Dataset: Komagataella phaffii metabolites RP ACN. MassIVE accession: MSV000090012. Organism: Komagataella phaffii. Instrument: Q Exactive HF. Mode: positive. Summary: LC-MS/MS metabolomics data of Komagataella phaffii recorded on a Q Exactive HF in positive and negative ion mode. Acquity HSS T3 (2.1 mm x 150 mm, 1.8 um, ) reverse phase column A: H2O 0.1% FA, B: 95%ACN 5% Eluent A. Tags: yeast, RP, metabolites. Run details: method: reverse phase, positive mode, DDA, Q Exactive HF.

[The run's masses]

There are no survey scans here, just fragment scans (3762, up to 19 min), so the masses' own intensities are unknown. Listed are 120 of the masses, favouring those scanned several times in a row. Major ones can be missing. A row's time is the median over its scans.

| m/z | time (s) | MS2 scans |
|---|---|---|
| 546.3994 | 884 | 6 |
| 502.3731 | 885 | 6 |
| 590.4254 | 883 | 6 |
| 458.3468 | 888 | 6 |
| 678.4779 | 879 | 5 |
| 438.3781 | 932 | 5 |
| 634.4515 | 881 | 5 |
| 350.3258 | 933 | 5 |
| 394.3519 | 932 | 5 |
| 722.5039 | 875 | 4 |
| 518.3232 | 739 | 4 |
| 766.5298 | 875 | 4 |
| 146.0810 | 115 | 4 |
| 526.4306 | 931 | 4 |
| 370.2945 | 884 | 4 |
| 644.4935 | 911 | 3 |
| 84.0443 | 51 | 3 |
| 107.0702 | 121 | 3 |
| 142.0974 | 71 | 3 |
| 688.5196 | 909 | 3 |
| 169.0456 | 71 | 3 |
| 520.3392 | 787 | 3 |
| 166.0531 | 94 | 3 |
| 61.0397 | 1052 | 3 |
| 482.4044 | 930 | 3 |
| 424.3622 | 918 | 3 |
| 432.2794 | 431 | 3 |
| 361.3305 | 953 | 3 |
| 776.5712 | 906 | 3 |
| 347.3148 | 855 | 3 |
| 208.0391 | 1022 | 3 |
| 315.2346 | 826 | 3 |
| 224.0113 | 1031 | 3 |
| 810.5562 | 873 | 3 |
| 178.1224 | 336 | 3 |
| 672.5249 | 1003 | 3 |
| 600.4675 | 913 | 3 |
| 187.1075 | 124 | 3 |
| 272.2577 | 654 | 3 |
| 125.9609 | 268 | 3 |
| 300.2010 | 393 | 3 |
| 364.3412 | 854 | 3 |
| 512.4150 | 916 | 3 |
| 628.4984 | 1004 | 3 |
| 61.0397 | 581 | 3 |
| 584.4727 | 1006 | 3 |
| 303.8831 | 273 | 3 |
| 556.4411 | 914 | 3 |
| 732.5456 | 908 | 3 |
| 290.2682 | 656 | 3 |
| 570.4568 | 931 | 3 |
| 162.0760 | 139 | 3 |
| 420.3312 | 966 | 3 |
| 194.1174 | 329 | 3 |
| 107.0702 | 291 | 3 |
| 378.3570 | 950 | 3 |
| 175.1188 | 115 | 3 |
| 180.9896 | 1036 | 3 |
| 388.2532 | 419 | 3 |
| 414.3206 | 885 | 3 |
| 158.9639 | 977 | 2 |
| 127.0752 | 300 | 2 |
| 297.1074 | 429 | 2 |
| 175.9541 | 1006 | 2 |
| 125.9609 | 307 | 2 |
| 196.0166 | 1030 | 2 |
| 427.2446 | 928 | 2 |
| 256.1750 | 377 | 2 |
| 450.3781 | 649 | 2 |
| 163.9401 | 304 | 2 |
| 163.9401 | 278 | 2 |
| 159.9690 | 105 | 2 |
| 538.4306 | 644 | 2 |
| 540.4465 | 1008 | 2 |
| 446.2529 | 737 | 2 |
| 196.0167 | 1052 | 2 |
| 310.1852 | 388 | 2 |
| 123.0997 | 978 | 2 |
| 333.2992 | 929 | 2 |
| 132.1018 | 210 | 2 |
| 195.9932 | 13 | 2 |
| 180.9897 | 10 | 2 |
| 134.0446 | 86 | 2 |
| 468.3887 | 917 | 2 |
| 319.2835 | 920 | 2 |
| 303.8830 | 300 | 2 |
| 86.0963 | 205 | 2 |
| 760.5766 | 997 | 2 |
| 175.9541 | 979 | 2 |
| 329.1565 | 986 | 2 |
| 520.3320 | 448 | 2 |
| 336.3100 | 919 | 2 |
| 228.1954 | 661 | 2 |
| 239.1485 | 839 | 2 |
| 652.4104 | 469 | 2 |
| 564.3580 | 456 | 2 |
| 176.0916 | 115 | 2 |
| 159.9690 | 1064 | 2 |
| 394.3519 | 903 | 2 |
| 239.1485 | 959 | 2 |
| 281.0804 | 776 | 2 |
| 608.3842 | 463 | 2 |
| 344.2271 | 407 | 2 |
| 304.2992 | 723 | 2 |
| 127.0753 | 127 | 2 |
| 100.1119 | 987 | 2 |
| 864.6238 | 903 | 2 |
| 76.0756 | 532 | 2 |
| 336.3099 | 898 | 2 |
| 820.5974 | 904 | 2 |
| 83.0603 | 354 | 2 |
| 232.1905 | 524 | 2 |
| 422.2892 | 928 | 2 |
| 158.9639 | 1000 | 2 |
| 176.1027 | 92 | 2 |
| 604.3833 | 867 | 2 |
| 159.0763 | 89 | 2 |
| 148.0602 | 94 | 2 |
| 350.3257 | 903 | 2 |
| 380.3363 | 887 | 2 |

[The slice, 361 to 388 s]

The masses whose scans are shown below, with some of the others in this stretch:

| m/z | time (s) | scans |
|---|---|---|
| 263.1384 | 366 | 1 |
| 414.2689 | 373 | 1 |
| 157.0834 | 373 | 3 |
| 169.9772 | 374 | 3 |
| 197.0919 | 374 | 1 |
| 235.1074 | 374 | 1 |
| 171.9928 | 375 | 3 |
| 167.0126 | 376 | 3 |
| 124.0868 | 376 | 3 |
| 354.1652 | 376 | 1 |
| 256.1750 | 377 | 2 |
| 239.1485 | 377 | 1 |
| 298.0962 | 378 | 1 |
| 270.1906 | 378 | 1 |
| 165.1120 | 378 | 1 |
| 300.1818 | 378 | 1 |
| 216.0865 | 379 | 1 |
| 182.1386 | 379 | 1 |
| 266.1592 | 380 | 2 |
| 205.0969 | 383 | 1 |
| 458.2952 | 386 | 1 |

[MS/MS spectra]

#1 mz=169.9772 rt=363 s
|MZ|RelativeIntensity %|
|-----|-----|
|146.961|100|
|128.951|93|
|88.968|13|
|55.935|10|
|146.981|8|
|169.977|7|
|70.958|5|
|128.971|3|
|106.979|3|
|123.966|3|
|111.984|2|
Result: Reads as inorganic or metal-containing ion. (p = 0.80)

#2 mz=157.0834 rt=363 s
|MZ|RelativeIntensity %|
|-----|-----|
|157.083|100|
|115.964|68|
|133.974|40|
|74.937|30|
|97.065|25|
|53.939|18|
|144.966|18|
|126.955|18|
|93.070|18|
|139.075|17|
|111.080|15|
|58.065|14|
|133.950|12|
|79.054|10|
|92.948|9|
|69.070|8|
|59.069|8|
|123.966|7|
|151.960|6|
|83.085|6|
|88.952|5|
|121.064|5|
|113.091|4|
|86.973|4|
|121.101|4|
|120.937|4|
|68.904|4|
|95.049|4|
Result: Formula: undetermined. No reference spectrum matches.

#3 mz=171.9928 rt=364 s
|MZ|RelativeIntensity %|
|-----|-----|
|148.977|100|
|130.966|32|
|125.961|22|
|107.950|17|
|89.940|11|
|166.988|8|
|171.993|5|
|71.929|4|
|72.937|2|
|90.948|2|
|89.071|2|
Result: Reads as inorganic or metal-containing ion. (p = 0.80)

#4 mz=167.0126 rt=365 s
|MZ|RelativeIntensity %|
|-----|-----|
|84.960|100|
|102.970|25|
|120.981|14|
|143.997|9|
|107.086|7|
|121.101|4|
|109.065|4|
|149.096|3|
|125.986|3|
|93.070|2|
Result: Reads as inorganic or metal-containing ion. (p = 0.80)

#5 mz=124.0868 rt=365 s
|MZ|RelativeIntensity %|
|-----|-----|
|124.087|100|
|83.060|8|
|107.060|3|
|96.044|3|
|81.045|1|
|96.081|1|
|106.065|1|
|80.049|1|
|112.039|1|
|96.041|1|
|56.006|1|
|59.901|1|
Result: The ion is C6H10N3+. (p = 1.00).
Peaks: m/z 80.049 C5H6N+ (loss of CH4N2); m/z 81.045 C4H5N2+ (loss of C2H5N); m/z 83.060 C4H7N2+ (loss of C2H3N); m/z 107.060 C6H7N2+ (loss of NH3); m/z 124.087 C6H10N3+ precursor

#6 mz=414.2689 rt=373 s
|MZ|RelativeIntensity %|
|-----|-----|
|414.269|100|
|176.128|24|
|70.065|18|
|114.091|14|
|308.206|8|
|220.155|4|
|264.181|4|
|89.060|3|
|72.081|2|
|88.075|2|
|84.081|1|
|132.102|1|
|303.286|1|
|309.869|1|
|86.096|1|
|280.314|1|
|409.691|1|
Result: Likely formula C18H39NO9 ([M+H]+, ion C18H40NO9+). (p = 0.83).
Peaks: m/z 70.065 C4H8N+; m/z 72.081 C4H10N+; m/z 84.081 C5H10N+; m/z 88.075 C4H10NO+; m/z 89.060 C4H9O2+; m/z 114.091 C6H12NO+; m/z 132.102 C6H14NO2+; m/z 176.128 C8H18NO3+; m/z 220.155 C10H22NO4+ (loss of C8H18O5); m/z 264.181 C12H26NO5+ (loss of C6H14O4); m/z 308.206 C14H30NO6+ (loss of C4H10O3); m/z 414.269 C18H40NO9+ precursor
Candidates for C18H39NO9 [M+H]+, with the chance of each: OCCOCCOCCNCCOCCOCCOCCOCCOCCO, p=34%; OCCOCCOCCOCCNCCOCCOCCOCCOCCO, p=21%; OCCOCCNCCOCCOCCOCCOCCOCCOCCO, p=5%; none of these, p=40%

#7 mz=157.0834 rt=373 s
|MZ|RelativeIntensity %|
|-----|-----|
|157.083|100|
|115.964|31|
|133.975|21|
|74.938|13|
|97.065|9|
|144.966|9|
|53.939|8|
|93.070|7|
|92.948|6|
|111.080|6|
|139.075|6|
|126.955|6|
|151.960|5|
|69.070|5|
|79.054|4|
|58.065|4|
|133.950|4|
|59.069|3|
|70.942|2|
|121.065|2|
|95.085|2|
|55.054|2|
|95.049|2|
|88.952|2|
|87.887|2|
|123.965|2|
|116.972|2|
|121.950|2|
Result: Formula: undetermined. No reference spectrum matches.

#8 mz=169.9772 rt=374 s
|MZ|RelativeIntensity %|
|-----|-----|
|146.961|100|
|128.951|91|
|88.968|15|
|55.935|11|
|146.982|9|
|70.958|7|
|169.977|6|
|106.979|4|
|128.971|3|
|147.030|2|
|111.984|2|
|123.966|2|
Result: Reads as inorganic or metal-containing ion. (p = 0.80)

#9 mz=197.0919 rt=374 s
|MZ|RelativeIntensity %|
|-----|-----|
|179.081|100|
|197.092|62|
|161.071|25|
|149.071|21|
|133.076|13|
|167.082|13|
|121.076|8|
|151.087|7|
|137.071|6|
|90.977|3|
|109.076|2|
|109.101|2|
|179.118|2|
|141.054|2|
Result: The ion is C9H13N2O3+. (p = 1.00).
Peaks: m/z 121.076 C7H9N2+ (loss of C2H4O3); m/z 133.076 C8H9N2+ (loss of CH2O2 + H2O); m/z 137.071 C7H9N2O+ (loss of C2H4O2); m/z 149.071 C8H9N2O+ (loss of CH4O2); m/z 151.087 C8H11N2O+ (loss of CH2O2); m/z 161.071 C9H9N2O+ (loss of 2 H2O); m/z 167.082 C8H11N2O2+ (loss of CH2O); m/z 179.081 C9H11N2O2+ (loss of H2O); m/z 197.092 C9H13N2O3+ precursor

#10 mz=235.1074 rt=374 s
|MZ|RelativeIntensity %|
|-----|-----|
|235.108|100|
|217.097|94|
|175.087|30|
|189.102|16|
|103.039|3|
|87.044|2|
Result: Likely formula C12H14N2O3 ([M+H]+, ion C12H15N2O3+). (p = 0.76).
Peaks: m/z 175.087 C10H11N2O+ (loss of C2H4O2); m/z 189.102 C11H13N2O+ (loss of CH2O2); m/z 217.097 C12H13N2O2+ (loss of H2O); m/z 235.108 C12H15N2O3+ precursor

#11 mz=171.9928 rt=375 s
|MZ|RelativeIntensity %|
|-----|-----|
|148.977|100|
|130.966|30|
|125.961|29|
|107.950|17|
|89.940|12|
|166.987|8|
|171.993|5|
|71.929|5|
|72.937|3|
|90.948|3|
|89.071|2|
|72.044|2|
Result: Reads as inorganic or metal-containing ion. (p = 0.80)

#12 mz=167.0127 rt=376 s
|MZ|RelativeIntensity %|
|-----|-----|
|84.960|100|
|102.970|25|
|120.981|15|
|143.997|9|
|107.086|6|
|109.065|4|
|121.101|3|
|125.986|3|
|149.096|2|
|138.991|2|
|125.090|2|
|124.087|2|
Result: Reads as inorganic or metal-containing ion. (p = 0.80)

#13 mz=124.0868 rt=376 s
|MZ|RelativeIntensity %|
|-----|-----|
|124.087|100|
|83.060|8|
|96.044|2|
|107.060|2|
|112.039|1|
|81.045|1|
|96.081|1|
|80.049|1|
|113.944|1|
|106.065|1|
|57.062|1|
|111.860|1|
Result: The ion is C6H10N3+. (p = 0.99).
Peaks: m/z 80.049 C5H6N+ (loss of CH4N2); m/z 81.045 C4H5N2+ (loss of C2H5N); m/z 83.060 C4H7N2+ (loss of C2H3N); m/z 107.060 C6H7N2+ (loss of NH3); m/z 124.087 C6H10N3+ precursor

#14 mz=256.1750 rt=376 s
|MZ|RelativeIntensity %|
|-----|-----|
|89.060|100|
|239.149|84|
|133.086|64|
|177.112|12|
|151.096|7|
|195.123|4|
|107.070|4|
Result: Likely pentaethylene glycol, OCCOCCOCCOCCOCCO or a close isomer (C10H22O6, [M+NH4]+). (p = 0.75). Likely class: Organooxygen compounds.
Peaks: m/z 89.060 C4H9O2+; m/z 133.086 C6H13O3+; m/z 151.096 C6H15O4+ (loss of C4H11NO2); m/z 177.112 C8H17O4+; m/z 195.123 C8H19O5+ (loss of C2H7NO); m/z 239.149 C10H23O6+ (loss of NH3)
Candidates for C10H22O6 [M+NH4]+, with the chance of each: pentaethylene glycol, OCCOCCOCCOCCOCCO, p=46%; none of these, p=54%

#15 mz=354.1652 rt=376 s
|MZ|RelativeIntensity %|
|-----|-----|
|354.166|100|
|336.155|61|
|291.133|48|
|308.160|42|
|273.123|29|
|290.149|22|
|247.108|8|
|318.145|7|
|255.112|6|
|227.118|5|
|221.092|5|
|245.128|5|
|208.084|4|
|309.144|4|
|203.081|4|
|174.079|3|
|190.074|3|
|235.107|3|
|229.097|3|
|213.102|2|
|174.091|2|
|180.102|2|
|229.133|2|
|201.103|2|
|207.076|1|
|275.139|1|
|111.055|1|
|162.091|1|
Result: Likely formula C16H23N3O6 ([M+H]+, ion C16H24N3O6+). (p = 0.97).
Peaks: m/z 203.081 C11H11N2O2+ (loss of C5H13NO4); m/z 213.102 C13H13N2O+; m/z 221.092 C11H13N2O3+ (loss of C5H11NO3); m/z 227.118 C14H15N2O+; m/z 229.097 C13H13N2O2+; m/z 235.107 C12H15N2O3+ (loss of C4H9NO3); m/z 245.128 C14H17N2O2+ (loss of C2H7NO4); m/z 247.108 C13H15N2O3+ (loss of C3H9NO3); m/z 255.112 C15H15N2O2+; m/z 273.123 C15H17N2O3+; m/z 290.149 C15H20N3O3+ (loss of CH2O2 + H2O); m/z 291.133 C15H19N2O4+ (loss of CH5NO2); m/z 308.160 C15H22N3O4+ (loss of CH2O2); m/z 309.144 C15H21N2O5+ (loss of CH3NO); m/z 318.145 C16H20N3O4+ (loss of 2 H2O); m/z 336.155 C16H22N3O5+ (loss of H2O); m/z 354.166 C16H24N3O6+ precursor

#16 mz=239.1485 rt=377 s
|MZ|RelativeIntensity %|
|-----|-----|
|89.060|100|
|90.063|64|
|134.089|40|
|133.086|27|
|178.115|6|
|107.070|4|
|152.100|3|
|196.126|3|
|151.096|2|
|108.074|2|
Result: Appears at about the same time as scan 14, and the two masses fit one molecule, C10H22O6, as [M+NH4]+ there and [M+H]+ here. Tentatively pentaethylene glycol, OCCOCCOCCOCCOCCO (C10H22O6, [M+H]+). (p = 0.64).
Peaks: m/z 89.060 C4H9O2+ (loss of C6H14O4); m/z 133.086 C6H13O3+ (loss of C4H10O3)
Candidates for C10H22O6 [M+H]+, with the chance of each: pentaethylene glycol, OCCOCCOCCOCCOCCO, p=64%; none of these, p=36%

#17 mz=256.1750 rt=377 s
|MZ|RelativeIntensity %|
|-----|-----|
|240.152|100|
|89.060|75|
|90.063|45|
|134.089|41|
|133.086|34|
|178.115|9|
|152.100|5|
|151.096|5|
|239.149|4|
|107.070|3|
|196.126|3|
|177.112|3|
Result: The ion is C10H26NO6+. This ion alone may not settle the call. Much of the strong signal is not assigned to this ion.

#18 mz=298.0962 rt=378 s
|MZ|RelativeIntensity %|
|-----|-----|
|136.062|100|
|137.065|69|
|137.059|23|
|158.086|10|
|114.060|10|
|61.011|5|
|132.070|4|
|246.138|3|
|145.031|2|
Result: [M+H]+ of C11H15N5O3S, probably 5'-methylthioadenosine, CSCC1OC(n2cnc3c(N)ncnc32)C(O)C1O. (p = 0.79).
Peaks: m/z 61.011 C2H5S+; m/z 136.062 C5H6N5+ protonated adenine; m/z 137.059 C8H9O2+ (loss of C3H7N5OS)
Candidates for C11H15N5O3S [M+H]+, with the chance of each: 5'-methylthioadenosine, CSCC1OC(n2cnc3c(N)ncnc32)C(O)C1O, p=79%; CSCC1OCC(O)(n2cnc3c(N)ncnc32)C1O, p=3%; none of these, p=18%

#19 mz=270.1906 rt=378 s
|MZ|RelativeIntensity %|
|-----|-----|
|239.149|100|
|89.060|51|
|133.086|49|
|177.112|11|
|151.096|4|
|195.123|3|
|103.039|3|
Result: Tentatively 2,5,8,11,14-Pentaoxahexadecan-16-ol, COCCOCCOCCOCCOCCO (C11H24O6, [M+NH4]+). (p = 0.60).
Peaks: m/z 89.060 C4H9O2+; m/z 133.086 C6H13O3+; m/z 177.112 C8H17O4+; m/z 239.149 C10H23O6+ (loss of CH5N)
Candidates for C11H24O6 [M+NH4]+, with the chance of each: 2,5,8,11,14-Pentaoxahexadecan-16-ol, COCCOCCOCCOCCOCCO, p=60%; none of these, p=40%

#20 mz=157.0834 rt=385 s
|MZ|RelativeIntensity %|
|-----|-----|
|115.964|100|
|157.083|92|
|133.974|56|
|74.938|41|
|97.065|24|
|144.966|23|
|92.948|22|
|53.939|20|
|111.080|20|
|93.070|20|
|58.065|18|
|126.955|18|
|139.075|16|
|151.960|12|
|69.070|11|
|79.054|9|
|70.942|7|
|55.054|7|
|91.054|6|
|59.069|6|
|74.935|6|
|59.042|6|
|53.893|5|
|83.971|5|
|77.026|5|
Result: Formula: undetermined. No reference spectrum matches.

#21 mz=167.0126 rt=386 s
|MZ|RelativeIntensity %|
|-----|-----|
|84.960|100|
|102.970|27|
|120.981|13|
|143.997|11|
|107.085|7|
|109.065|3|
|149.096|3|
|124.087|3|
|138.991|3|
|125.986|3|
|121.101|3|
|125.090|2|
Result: Reads as inorganic or metal-containing ion. (p = 0.80)

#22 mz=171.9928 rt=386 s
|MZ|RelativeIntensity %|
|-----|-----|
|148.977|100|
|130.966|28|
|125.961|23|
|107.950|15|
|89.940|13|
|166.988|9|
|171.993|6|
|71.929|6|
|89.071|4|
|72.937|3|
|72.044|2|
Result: Reads as inorganic or metal-containing ion. (p = 0.80)

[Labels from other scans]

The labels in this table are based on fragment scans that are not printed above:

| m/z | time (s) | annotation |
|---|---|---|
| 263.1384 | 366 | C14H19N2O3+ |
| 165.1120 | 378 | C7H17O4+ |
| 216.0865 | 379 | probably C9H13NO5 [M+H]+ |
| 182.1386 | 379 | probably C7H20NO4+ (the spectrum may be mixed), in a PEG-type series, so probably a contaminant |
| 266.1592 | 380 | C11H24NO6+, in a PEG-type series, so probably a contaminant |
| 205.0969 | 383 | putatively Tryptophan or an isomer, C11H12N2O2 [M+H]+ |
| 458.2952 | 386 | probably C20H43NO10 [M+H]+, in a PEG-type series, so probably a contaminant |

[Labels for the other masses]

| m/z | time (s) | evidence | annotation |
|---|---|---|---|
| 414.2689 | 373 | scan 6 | probably C18H39NO9 [M+H]+, in a PEG-type series, so probably a contaminant |
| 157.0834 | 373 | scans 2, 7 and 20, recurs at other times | unknown (perhaps background, or a peak's tail) |
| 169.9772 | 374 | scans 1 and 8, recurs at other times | probably an inorganic or metal-containing ion (perhaps background, or a peak's tail) |
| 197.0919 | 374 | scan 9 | C9H13N2O3+ |
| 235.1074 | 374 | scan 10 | probably C12H14N2O3 [M+H]+ |
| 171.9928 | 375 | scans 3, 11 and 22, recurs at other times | probably an inorganic or metal-containing ion (perhaps background, or a peak's tail) |
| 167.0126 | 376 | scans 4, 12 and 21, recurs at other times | probably an inorganic or metal-containing ion (perhaps background, or a peak's tail) |
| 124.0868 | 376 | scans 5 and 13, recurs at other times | C6H10N3+ (perhaps background, or a peak's tail) |
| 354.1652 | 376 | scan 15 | probably C16H23N3O6 [M+H]+ |
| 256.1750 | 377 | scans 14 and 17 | likely pentaethylene glycol or an isomer, C10H22O6 [M+NH4]+, usually a lab contaminant |
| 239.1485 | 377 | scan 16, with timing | probably [M+H]+ of the molecule that gives 256.1750 (likely pentaethylene glycol or an isomer), usually a lab contaminant |
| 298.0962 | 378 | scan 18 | likely 5'-methylthioadenosine, C11H15N5O3S [M+H]+ |
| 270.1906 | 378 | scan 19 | tentatively 2,5,8,11,14-Pentaoxahexadecan-16-ol, C11H24O6 [M+NH4]+, usually a lab contaminant |
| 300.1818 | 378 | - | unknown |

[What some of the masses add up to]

- At 377 s, 2 masses probably come from one molecule, likely pentaethylene glycol or an isomer (C10H22O6), usually a lab contaminant: 256.1750 [M+NH4]+ and 239.1485 [M+H]+.